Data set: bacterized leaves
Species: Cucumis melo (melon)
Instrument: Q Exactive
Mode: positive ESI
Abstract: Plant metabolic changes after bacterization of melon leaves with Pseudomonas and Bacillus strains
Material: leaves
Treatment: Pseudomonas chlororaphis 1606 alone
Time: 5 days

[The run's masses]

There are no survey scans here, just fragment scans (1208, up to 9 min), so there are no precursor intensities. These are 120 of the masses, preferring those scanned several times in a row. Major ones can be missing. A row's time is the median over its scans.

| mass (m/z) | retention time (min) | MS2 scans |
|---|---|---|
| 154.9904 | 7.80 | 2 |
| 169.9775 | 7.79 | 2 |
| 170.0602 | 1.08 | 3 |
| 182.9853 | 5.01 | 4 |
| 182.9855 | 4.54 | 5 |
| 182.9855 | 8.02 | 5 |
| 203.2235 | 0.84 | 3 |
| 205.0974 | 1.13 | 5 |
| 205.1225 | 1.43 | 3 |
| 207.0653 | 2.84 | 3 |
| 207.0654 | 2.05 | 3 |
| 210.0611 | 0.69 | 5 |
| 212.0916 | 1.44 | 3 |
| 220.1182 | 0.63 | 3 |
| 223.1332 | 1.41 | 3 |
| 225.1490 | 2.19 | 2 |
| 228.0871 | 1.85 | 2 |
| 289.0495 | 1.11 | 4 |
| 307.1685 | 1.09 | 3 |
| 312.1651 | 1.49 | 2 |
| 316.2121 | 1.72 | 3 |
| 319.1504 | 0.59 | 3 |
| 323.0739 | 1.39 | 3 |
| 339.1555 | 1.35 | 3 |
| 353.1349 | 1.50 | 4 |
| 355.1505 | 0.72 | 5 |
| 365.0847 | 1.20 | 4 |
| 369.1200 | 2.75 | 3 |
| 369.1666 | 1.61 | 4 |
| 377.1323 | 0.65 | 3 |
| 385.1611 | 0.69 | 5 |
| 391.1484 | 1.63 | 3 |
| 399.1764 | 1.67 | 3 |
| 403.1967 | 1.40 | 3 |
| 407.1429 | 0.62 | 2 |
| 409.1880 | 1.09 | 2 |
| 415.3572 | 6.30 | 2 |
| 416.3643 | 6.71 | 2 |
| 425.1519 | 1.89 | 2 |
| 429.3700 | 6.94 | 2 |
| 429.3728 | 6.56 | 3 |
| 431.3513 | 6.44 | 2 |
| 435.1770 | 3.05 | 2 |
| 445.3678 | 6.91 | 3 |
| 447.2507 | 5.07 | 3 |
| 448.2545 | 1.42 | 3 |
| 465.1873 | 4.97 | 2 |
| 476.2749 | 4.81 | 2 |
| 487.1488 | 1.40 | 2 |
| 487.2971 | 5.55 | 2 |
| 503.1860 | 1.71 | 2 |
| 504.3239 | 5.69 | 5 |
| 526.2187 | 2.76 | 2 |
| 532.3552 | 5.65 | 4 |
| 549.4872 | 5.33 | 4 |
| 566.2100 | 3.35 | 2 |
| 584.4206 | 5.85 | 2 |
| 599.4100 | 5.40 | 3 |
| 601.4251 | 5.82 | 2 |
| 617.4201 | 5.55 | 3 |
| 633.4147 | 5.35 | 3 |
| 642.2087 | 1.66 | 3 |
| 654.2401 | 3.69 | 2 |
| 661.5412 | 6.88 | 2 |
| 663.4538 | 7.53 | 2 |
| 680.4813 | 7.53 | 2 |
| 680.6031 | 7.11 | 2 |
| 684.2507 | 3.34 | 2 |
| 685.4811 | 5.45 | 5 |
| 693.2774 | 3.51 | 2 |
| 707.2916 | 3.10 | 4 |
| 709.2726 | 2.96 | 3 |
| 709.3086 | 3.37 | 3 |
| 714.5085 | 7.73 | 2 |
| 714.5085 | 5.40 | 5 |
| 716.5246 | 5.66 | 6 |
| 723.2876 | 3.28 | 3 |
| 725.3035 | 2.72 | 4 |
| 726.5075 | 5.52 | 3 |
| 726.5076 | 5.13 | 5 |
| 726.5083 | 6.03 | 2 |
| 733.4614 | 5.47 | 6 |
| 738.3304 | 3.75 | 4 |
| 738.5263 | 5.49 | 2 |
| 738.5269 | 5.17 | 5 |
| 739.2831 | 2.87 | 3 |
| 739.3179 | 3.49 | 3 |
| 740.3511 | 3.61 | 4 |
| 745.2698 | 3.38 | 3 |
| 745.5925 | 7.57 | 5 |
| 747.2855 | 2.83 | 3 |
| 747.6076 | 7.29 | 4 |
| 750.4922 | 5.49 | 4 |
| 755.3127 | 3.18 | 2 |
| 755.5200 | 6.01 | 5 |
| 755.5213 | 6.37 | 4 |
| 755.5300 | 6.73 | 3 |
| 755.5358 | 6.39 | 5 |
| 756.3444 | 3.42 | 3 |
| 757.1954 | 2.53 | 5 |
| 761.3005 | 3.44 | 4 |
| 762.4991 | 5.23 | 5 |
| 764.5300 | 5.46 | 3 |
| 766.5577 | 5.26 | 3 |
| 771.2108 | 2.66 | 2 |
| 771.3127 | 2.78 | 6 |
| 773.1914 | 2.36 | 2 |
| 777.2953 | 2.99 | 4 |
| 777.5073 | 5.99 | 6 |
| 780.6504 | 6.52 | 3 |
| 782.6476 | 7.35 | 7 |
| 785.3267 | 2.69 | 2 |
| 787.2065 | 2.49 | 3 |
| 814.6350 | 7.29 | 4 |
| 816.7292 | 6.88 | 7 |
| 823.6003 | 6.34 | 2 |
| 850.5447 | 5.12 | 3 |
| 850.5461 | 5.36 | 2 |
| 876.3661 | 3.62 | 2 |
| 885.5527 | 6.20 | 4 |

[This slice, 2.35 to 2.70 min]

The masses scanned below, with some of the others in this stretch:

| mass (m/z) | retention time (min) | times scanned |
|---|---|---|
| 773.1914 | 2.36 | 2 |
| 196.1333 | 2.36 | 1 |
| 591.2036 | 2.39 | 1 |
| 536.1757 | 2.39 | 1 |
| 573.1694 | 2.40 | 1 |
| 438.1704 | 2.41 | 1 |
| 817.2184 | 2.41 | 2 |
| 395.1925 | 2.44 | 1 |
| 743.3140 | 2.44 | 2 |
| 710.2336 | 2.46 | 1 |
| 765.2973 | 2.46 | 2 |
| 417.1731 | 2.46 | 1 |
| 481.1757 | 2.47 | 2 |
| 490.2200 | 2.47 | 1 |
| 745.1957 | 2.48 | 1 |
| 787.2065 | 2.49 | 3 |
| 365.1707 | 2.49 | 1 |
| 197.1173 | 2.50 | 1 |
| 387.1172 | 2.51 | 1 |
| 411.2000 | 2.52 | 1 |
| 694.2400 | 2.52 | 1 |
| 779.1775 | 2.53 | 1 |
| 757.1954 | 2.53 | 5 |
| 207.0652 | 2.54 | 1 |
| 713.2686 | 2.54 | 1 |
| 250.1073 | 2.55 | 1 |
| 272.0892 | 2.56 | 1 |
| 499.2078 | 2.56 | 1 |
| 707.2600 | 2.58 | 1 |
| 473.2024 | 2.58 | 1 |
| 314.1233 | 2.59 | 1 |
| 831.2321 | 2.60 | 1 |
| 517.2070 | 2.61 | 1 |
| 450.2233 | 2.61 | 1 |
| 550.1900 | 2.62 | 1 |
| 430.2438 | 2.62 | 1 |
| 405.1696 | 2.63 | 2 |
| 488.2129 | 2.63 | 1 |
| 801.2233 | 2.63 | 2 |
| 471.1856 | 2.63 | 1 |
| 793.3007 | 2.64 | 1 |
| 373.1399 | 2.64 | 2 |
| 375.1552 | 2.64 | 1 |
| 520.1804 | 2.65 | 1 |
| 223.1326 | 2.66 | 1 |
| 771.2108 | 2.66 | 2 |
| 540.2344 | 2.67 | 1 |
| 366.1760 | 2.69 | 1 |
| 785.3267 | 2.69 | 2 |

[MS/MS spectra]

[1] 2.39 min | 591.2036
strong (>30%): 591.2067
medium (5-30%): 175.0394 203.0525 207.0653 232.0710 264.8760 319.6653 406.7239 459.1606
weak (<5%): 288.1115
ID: Ion C27H36NaO13+, likely [M+Na]+ of C27H36O13; structure open. A better scan would help confirm this. (p = 0.88).
Annotated peaks: m/z 175.0394 C10H7O3+; m/z 203.0525 C6H12NaO6+; m/z 207.0653 C11H11O4+; m/z 232.0710 C11H13NaO4+•; m/z 288.1115 C18H17NaO2+•; m/z 591.2067 precursor
Structure candidates for C27H36O13 [M+Na]+, most likely first: 0.37 Guaiacylglycerol beta-sinapyl ether 7-O-glucoside, COc1cc(C(OC2OC(CO)C(O)C(O)C2O)C(CO)Oc2c(OC)cc(C=CCO)cc2OC)ccc1O; 0.11 COc1cc(C=CCO)ccc1OC(CO)C(OC1OC(CO)C(O)C(O)C1O)c1cc(OC)c(O)c(OC)c1; 0.05 Citrusin B, COc1cc(C(O)C(CO)Oc2c(OC)cc(C=CCO)cc2OC)ccc1OC1OC(CO)C(O)C(O)C1O; 0.47 not listed

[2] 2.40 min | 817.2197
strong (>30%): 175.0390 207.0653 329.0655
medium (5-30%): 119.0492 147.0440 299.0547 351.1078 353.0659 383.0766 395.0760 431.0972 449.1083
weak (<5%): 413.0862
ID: Tentatively 7-O-(6-sinapoylglucosyl)isoorientin, COc1cc(C=CC(=O)OCC2OC(Oc3cc4oc(-c5ccc(O)c(O)c5)cc(=O)c4c(O)c3C3OC(CO)C(O)C(O)C3O)C(O)C(O)C2O)cc(OC)c1O or a related isomer (C38H40O20, [M+H]+). (p = 0.53). Likely class: Flavonoids.
Annotated peaks: m/z 119.0492 C8H7O+; m/z 147.0440 C9H7O2+; m/z 175.0390 C10H7O3+; m/z 207.0653 C11H11O4+; m/z 299.0547 C16H11O6+; m/z 329.0655 C17H13O7+; m/z 351.1078 C17H19O8+; m/z 353.0659 C19H13O7+; m/z 383.0766 C20H15O8+; m/z 395.0760 C21H15O8+; m/z 413.0862 C21H17O9+; m/z 431.0972 C21H19O10+; m/z 449.1083 C21H21O11+
Structure candidates for C38H40O20 [M+H]+, most likely first: 0.27 7-O-(6-sinapoylglucosyl)isoorientin, COc1cc(C=CC(=O)OCC2OC(Oc3cc4oc(-c5ccc(O)c(O)c5)cc(=O)c4c(O)c3C3OC(CO)C(O)C(O)C3O)C(O)C(O)C2O)cc(OC)c1O; 0.73 not listed

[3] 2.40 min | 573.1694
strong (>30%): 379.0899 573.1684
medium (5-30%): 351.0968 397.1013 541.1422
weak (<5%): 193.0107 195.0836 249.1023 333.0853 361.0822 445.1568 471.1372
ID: Ion C25H30N2NaO12+, likely [M+Na]+ of C25H30N2O12; structure open. Another ion of the same compound would help confirm this. (p = 0.77).
Annotated peaks: m/z 193.0107 C7H6NaO5+; m/z 249.1023 C16H13N2O+; m/z 333.0853 C17H14N2NaO4+; m/z 351.0968 C19H15N2O5+; m/z 379.0899 C18H16N2NaO6+; m/z 397.1013 C18H18N2NaO7+; m/z 445.1568 C20H26N2NaO8+; m/z 471.1372 C21H24N2NaO9+; m/z 541.1422 C24H26N2NaO11+; m/z 573.1684 precursor

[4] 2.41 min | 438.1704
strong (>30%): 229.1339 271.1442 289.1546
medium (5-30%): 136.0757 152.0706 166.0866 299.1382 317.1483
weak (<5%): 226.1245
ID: Fragments with one fitting formula: 166.0866 C9H12NO2+, 152.0706 C8H10NO2+, 136.0757 C8H10NO+. No formula scored well. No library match.

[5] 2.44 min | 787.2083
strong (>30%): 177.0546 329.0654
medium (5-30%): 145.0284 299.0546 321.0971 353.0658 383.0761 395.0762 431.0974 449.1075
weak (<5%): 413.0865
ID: [M+H]+ of C37H38O19: COc1cc(C=CC(=O)OCC2OC(OC3C(c4c(O)cc5oc(-c6ccc(O)c(O)c6)cc(=O)c5c4O)OC(CO)C(O)C3O)C(O)C(O)C2O)ccc1O, or an isomer much like it. (p = 0.99). Likely class: Flavonoids.
Annotated peaks: m/z 145.0284 C9H5O2+; m/z 177.0546 C10H9O3+; m/z 299.0546 C16H11O6+; m/z 321.0971 C16H17O7+; m/z 329.0654 C17H13O7+; m/z 353.0658 C19H13O7+; m/z 383.0761 C20H15O8+; m/z 395.0762 C21H15O8+; m/z 413.0865 C21H17O9+; m/z 431.0974 C21H19O10+; m/z 449.1075 C21H21O11+
Structure candidates for C37H38O19 [M+H]+, most likely first: 0.19 COc1cc(C=CC(=O)OCC2OC(OC3C(c4c(O)cc5oc(-c6ccc(O)c(O)c6)cc(=O)c5c4O)OC(CO)C(O)C3O)C(O)C(O)C2O)ccc1O; 0.08 7-O-(6-feruoylglucosyl)isoorientin, COc1cc(C=CC(=O)OCC2OC(Oc3cc4oc(-c5ccc(O)c(O)c5)cc(=O)c4c(O)c3C3OC(CO)C(O)C(O)C3O)C(O)C(O)C2O)ccc1O; 0.73 not listed

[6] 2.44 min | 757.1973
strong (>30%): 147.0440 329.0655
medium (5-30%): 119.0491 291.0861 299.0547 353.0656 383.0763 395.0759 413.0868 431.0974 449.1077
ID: [M+H]+ of C36H36O18: Isoorientin 2''-[p-coumaroyl-(->6)-glucoside], O=C(C=Cc1ccc(O)cc1)OCC1OC(OC2C(c3c(O)cc4oc(-c5ccc(O)c(O)c5)cc(=O)c4c3O)OC(CO)C(O)C2O)C(O)C(O)C1O, or an isomer much like it. (p = 0.99). Likely class: Flavonoids.
Annotated peaks: m/z 119.0491 C8H7O+; m/z 147.0440 C9H7O2+; m/z 291.0861 C15H15O6+; m/z 299.0547 C16H11O6+; m/z 329.0655 C17H13O7+; m/z 353.0656 C19H13O7+; m/z 383.0763 C20H15O8+; m/z 395.0759 C21H15O8+; m/z 413.0868 C21H17O9+; m/z 431.0974 C21H19O10+; m/z 449.1077 C21H21O11+
Structure candidates for C36H36O18 [M+H]+, most likely first: 0.10 Isoorientin 2''-[p-coumaroyl-(->6)-glucoside], O=C(C=Cc1ccc(O)cc1)OCC1OC(OC2C(c3c(O)cc4oc(-c5ccc(O)c(O)c5)cc(=O)c4c3O)OC(CO)C(O)C2O)C(O)C(O)C1O; 0.07 O=C(C=Cc1ccc(O)cc1)OCC1OC(Oc2cc3oc(-c4ccc(O)c(O)c4)cc(=O)c3c(O)c2C2OC(CO)C(O)C(O)C2O)C(O)C(O)C1O (in silico); 0.83 not listed

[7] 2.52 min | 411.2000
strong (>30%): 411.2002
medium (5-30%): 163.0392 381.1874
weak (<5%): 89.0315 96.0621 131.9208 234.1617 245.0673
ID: Ion C19H32NaO8+, likely [M+Na]+ of C19H32O8; structure open. A better scan would help confirm this. (p = 0.87).
Annotated peaks: m/z 163.0392 C9H7O3+; m/z 234.1617 C15H22O2+•; m/z 381.1874 C18H30NaO7+; m/z 411.2002 precursor

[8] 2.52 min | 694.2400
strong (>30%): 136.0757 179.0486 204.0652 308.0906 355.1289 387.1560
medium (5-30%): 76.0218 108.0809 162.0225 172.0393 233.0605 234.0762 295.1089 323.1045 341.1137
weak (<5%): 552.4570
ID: Fragments with one fitting formula: 136.0757 C8H10NO+, 108.0809 C7H10N+. Possible markers: 136.0757 (tyrosine immonium). No formula scored well. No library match.

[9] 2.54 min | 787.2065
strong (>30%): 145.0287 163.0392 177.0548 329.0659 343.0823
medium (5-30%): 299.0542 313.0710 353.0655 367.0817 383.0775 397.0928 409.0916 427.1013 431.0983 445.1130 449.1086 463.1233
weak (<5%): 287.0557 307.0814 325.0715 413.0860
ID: Ion C37H39O19+, likely [M+H]+ of C37H38O19; structure open. (p = 0.98). Likely class: Flavonoids.
Annotated peaks: m/z 145.0287 C9H5O2+; m/z 163.0392 C9H7O3+; m/z 177.0548 C10H9O3+; m/z 287.0557 C15H11O6+; m/z 299.0542 C16H11O6+; m/z 307.0814 C15H15O7+; m/z 313.0710 C17H13O6+; m/z 325.0715 C18H13O6+; m/z 329.0659 C17H13O7+; m/z 343.0823 C18H15O7+; m/z 353.0655 C19H13O7+; m/z 367.0817 C20H15O7+; m/z 383.0775 C20H15O8+; m/z 397.0928 C21H17O8+; m/z 409.0916 C22H17O8+; m/z 413.0860 C21H17O9+; m/z 427.1013 C22H19O9+; m/z 431.0983 C21H19O10+; m/z 445.1130 C22H21O10+; m/z 449.1086 C21H21O11+; m/z 463.1233 C22H23O11+
Structure candidates for C37H38O19 [M+H]+, most likely first: 0.09 COc1cc(-c2cc(=O)c3c(O)c(C4OC(CO)C(O)C(O)C4OC4OC(COC(=O)C=Cc5ccc(O)c(O)c5)C(O)C(O)C4O)c(O)cc3o2)ccc1O (in silico); 0.06 COc1cc2oc(-c3ccc(O)c(O)c3)cc(=O)c2c(O)c1C1OC(CO)C(O)C(O)C1OC1OC(COC(=O)C=Cc2ccc(O)c(O)c2)C(O)C(O)C1O (in silico); 0.85 not listed

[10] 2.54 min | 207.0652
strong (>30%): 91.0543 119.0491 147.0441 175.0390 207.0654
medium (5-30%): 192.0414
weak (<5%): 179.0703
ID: The ion is C11H11O4+. (p = 1.00). Likely class: Cinnamic acids and derivatives.
Annotated peaks: m/z 91.0543 C7H7+; m/z 119.0491 C8H7O+; m/z 147.0441 C9H7O2+; m/z 175.0390 C10H7O3+; m/z 179.0703 C10H11O3+; m/z 207.0654 precursor

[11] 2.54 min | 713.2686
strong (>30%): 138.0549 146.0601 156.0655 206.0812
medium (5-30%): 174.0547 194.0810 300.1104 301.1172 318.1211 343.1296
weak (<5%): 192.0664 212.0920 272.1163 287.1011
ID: Fragments with one fitting formula: 156.0655 C7H10NO3+, 138.0549 C7H8NO2+. No formula scored well. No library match.

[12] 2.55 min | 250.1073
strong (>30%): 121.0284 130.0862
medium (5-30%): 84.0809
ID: Ion C13H16NO4+, likely [M+H]+ of C13H15NO4; structure open. (p = 0.98).
Annotated peaks: m/z 84.0809 C5H10N+; m/z 121.0284 C7H5O2+; m/z 130.0862 C6H12NO2+
Structure candidates for C13H15NO4 [M+H]+, most likely first: 0.12 1-(4-hydroxybenzoyl)piperidine-2-carboxylic acid, O=C(O)C1CCCCN1C(=O)c1ccc(O)cc1; 0.05 1-(4-hydroxybenzoyl)-2-methylpyrrolidine-2-carboxylic acid, CC1(C(=O)O)CCCN1C(=O)c1ccc(O)cc1; 0.83 not listed

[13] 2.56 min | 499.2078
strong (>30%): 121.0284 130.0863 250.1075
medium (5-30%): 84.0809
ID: Appears at about the same time as scan 12, and together they fit one molecule, C13H15NO4, as [M+H]+ there and [2M+H]+ here. The ion is then C26H31N2O8+.
Annotated peaks: m/z 84.0809 C5H10N+; m/z 121.0284 C7H5O2+; m/z 130.0863 C6H12NO2+; m/z 250.1075 C13H16NO4+
Structure candidates for C13H15NO4 [2M+H]+, most likely first: 0.23 1-(4-hydroxybenzoyl)piperidine-2-carboxylic acid, O=C(O)C1CCCCN1C(=O)c1ccc(O)cc1; 0.08 1-[(4-hydroxybenzoyl)amino]cyclopentane-1-carboxylic acid, O=C(NC1(C(=O)O)CCCC1)c1ccc(O)cc1; 0.03 1-(4-hydroxybenzoyl)-2-methylpyrrolidine-2-carboxylic acid, CC1(C(=O)O)CCCN1C(=O)c1ccc(O)cc1; 0.66 not listed

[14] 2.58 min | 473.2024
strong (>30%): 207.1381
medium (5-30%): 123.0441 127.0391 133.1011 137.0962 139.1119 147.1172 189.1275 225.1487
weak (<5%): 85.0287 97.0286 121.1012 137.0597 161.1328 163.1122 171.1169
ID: The ion is C22H33O11+. (p = 0.99).
Annotated peaks: m/z 85.0287 C4H5O2+; m/z 97.0286 C5H5O2+; m/z 121.1012 C9H13+; m/z 123.0441 C7H7O2+; m/z 127.0391 C6H7O3+; m/z 133.1011 C10H13+; m/z 137.0597 C8H9O2+; m/z 137.0962 C9H13O+; m/z 139.1119 C9H15O+; m/z 147.1172 C11H15+; m/z 161.1328 C12H17+; m/z 163.1122 C11H15O+; m/z 171.1169 C13H15+; m/z 189.1275 C13H17O+; m/z 207.1381 C13H19O2+; m/z 225.1487 C13H21O3+

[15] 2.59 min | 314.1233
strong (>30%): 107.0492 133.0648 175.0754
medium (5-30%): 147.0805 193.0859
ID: The ion is C14H20NO7+. (p = 0.94).
Annotated peaks: m/z 107.0492 C7H7O+; m/z 133.0648 C9H9O+; m/z 147.0805 C10H11O+; m/z 175.0754 C11H11O2+; m/z 193.0859 C11H13O3+

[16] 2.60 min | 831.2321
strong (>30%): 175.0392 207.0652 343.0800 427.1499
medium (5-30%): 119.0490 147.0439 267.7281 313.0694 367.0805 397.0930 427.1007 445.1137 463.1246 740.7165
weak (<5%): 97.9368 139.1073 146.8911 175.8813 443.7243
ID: Ion C39H43O20+, likely [M+H]+ of C39H42O20; structure open. (p = 0.97). Likely class: Flavonoids.
Annotated peaks: m/z 119.0490 C8H7O+; m/z 147.0439 C9H7O2+; m/z 175.0392 C10H7O3+; m/z 207.0652 C11H11O4+; m/z 367.0805 C20H15O7+; m/z 397.0930 C21H17O8+; m/z 427.1499 C34H19+; m/z 445.1137 C22H21O10+; m/z 463.1246 C22H23O11+
Structure candidates for C39H42O20 [M+H]+, most likely first: 0.22 7-O-(6-sinapoylglucosyl)isoscoparin, COc1cc(-c2cc(=O)c3c(O)c(C4OC(CO)C(O)C(O)C4O)c(OC4OC(COC(=O)C=Cc5cc(OC)c(O)c(OC)c5)C(O)C(O)C4O)cc3o2)ccc1O; 0.12 COc1cc(-c2cc(=O)c3c(O)c(C4OC(CO)C(O)C(O)C4OC4OC(COC(=O)C=Cc5cc(OC)c(O)c(OC)c5)C(O)C(O)C4O)c(O)cc3o2)ccc1O (in silico); 0.66 not listed

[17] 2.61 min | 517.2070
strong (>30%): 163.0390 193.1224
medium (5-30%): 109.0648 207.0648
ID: The ion is C27H33O10+. (p = 0.99).
Annotated peaks: m/z 109.0648 C7H9O+; m/z 163.0390 C9H7O3+; m/z 193.1224 C12H17O2+; m/z 207.0648 C11H11O4+

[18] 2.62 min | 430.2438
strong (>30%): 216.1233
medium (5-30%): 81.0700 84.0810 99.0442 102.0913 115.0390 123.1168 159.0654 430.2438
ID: The ion is C21H36NO8+. (p = 0.99). Likely class: Carboxylic acids and derivatives.
Annotated peaks: m/z 81.0700 C6H9+; m/z 84.0810 C5H10N+; m/z 99.0442 C5H7O2+; m/z 102.0913 C5H12NO+; m/z 115.0390 C5H7O3+; m/z 123.1168 C9H15+; m/z 159.0654 C7H11O4+; m/z 216.1233 C10H18NO4+; m/z 430.2438 precursor

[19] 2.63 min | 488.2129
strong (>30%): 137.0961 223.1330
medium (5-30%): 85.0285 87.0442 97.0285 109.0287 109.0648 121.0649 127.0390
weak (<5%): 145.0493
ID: Ion C22H34NO11+, likely [M+NH4]+ of C22H30O11; structure open. (p = 0.97).
Annotated peaks: m/z 85.0285 C4H5O2+; m/z 87.0442 C4H7O2+; m/z 97.0285 C5H5O2+; m/z 109.0287 C6H5O2+; m/z 109.0648 C7H9O+; m/z 121.0649 C8H9O+; m/z 127.0390 C6H7O3+; m/z 137.0961 C9H13O+; m/z 145.0493 C6H9O4+; m/z 223.1330 C13H19O3+

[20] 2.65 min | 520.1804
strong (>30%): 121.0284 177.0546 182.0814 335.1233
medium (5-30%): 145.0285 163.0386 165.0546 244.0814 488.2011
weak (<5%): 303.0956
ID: Ion C25H30NO11+, likely [M+H]+ of C25H29NO11; structure open. (p = 0.95). Likely class: Cinnamic acids and derivatives.
Annotated peaks: m/z 121.0284 C7H5O2+; m/z 145.0285 C9H5O2+; m/z 163.0386 C9H7O3+; m/z 165.0546 C9H9O3+; m/z 177.0546 C10H9O3+; m/z 182.0814 C9H12NO3+; m/z 244.0814 C10H14NO6+

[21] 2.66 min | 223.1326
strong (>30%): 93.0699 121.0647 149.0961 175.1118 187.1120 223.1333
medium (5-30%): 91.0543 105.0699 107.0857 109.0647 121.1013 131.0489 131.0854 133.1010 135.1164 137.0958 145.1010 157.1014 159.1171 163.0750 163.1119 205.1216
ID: The ion is C13H19O3+. (p = 1.00).
Annotated peaks: m/z 91.0543 C7H7+; m/z 93.0699 C7H9+; m/z 105.0699 C8H9+; m/z 107.0857 C8H11+; m/z 109.0647 C7H9O+; m/z 121.0647 C8H9O+; m/z 121.1013 C9H13+; m/z 131.0854 C10H11+; m/z 133.1010 C10H13+; m/z 135.1164 C10H15+; m/z 137.0958 C9H13O+; m/z 145.1010 C11H13+; m/z 149.0961 C10H13O+; m/z 157.1014 C12H13+; m/z 159.1171 C12H15+; m/z 163.0750 C10H11O2+; m/z 163.1119 C11H15O+; m/z 175.1118 C12H15O+; m/z 187.1120 C13H15O+; m/z 205.1216 C13H17O2+; m/z 223.1333 precursor

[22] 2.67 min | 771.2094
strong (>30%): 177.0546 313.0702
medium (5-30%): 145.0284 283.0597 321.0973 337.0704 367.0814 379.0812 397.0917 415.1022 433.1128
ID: The ion is C37H39O18+. (p = 1.00). Likely class: Flavonoids.
Annotated peaks: m/z 145.0284 C9H5O2+; m/z 177.0546 C10H9O3+; m/z 283.0597 C16H11O5+; m/z 313.0702 C17H13O6+; m/z 321.0973 C16H17O7+; m/z 337.0704 C19H13O6+; m/z 367.0814 C20H15O7+; m/z 379.0812 C21H15O7+; m/z 397.0917 C21H17O8+; m/z 415.1022 C21H19O9+; m/z 433.1128 C21H21O10+

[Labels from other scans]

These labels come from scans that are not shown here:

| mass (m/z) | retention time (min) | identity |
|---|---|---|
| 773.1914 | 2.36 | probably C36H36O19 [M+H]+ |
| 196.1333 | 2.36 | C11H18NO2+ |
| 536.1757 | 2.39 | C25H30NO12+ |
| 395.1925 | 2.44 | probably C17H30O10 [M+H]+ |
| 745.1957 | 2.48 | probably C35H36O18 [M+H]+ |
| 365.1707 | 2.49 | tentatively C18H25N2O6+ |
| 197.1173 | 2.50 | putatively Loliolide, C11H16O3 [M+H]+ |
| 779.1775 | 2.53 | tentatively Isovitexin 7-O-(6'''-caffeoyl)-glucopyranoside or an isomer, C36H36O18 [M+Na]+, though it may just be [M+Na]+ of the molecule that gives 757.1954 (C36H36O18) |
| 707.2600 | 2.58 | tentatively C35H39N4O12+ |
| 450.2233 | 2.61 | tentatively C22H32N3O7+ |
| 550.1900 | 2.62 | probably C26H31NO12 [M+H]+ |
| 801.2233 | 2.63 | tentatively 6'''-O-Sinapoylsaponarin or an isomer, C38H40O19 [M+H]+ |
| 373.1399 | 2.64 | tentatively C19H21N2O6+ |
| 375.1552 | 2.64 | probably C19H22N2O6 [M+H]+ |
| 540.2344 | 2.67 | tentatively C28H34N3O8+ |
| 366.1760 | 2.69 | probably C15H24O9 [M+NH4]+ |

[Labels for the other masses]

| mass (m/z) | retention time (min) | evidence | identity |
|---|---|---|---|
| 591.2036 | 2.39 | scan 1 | probably C27H36O13 [M+Na]+ |
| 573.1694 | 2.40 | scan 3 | probably C25H30N2O12 [M+Na]+ |
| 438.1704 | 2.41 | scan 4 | not assigned |
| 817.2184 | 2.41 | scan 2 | tentatively 7-O-(6-sinapoylglucosyl)isoorientin or an isomer, C38H40O20 [M+H]+ |
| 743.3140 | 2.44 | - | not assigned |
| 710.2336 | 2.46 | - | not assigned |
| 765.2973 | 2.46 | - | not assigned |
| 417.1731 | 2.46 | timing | probably [M+Na]+ of the molecule that gives 395.1925 (C17H30O10) |
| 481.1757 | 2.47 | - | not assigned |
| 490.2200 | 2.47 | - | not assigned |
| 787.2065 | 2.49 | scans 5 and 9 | COc1cc(C=CC(=O)OCC2OC(OC3C(c4c(O)cc5oc(-c6ccc(O)c(O)c6)cc(=O)c5c4O)OC(CO)C(O)C3O)C(O)C(O)C2O)ccc1O or an isomer, C37H38O19 [M+H]+ |
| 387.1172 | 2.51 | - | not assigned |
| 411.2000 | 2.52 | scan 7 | probably C19H32O8 [M+Na]+ |
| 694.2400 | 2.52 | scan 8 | not assigned |
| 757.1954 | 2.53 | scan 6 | Isoorientin 2''-[p-coumaroyl-(->6)-glucoside] or an isomer, C36H36O18 [M+H]+ |
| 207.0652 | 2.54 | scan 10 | C11H11O4+ |
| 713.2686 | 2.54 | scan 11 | not assigned |
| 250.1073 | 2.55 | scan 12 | probably C13H15NO4 [M+H]+ |
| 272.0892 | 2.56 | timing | probably [M+Na]+ of the molecule that gives 250.1073 (C13H15NO4) |
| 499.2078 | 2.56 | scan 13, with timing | probably [2M+H]+ of the molecule that gives 250.1073 (C13H15NO4) |
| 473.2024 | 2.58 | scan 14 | C22H33O11+ |
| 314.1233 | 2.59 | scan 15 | C14H20NO7+ |
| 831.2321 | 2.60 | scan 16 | probably C39H42O20 [M+H]+ |
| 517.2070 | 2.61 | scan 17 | C27H33O10+ |
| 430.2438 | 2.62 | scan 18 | C21H36NO8+ |
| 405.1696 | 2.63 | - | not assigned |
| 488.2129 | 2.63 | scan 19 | probably C22H30O11 [M+NH4]+ |
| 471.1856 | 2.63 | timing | probably [M+H]+ of the molecule that gives 488.2129 (C22H30O11) |
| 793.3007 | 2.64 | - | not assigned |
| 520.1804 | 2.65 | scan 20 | probably C25H29NO11 [M+H]+ |
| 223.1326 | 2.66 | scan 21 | C13H19O3+ |
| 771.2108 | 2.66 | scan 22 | C37H39O18+ |
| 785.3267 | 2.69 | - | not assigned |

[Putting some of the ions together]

- At 2.44 min, 2 masses probably come from one molecule, C17H30O10: 395.1925 [M+H]+ and 417.1731 [M+Na]+.
- At 2.55 min, 3 masses probably come from one molecule, C13H15NO4: 250.1073 [M+H]+, 272.0892 [M+Na]+ and 499.2078 [2M+H]+.
- At 2.63 min, 2 masses probably come from one molecule, C22H30O11: 488.2129 [M+NH4]+ and 471.1856 [M+H]+.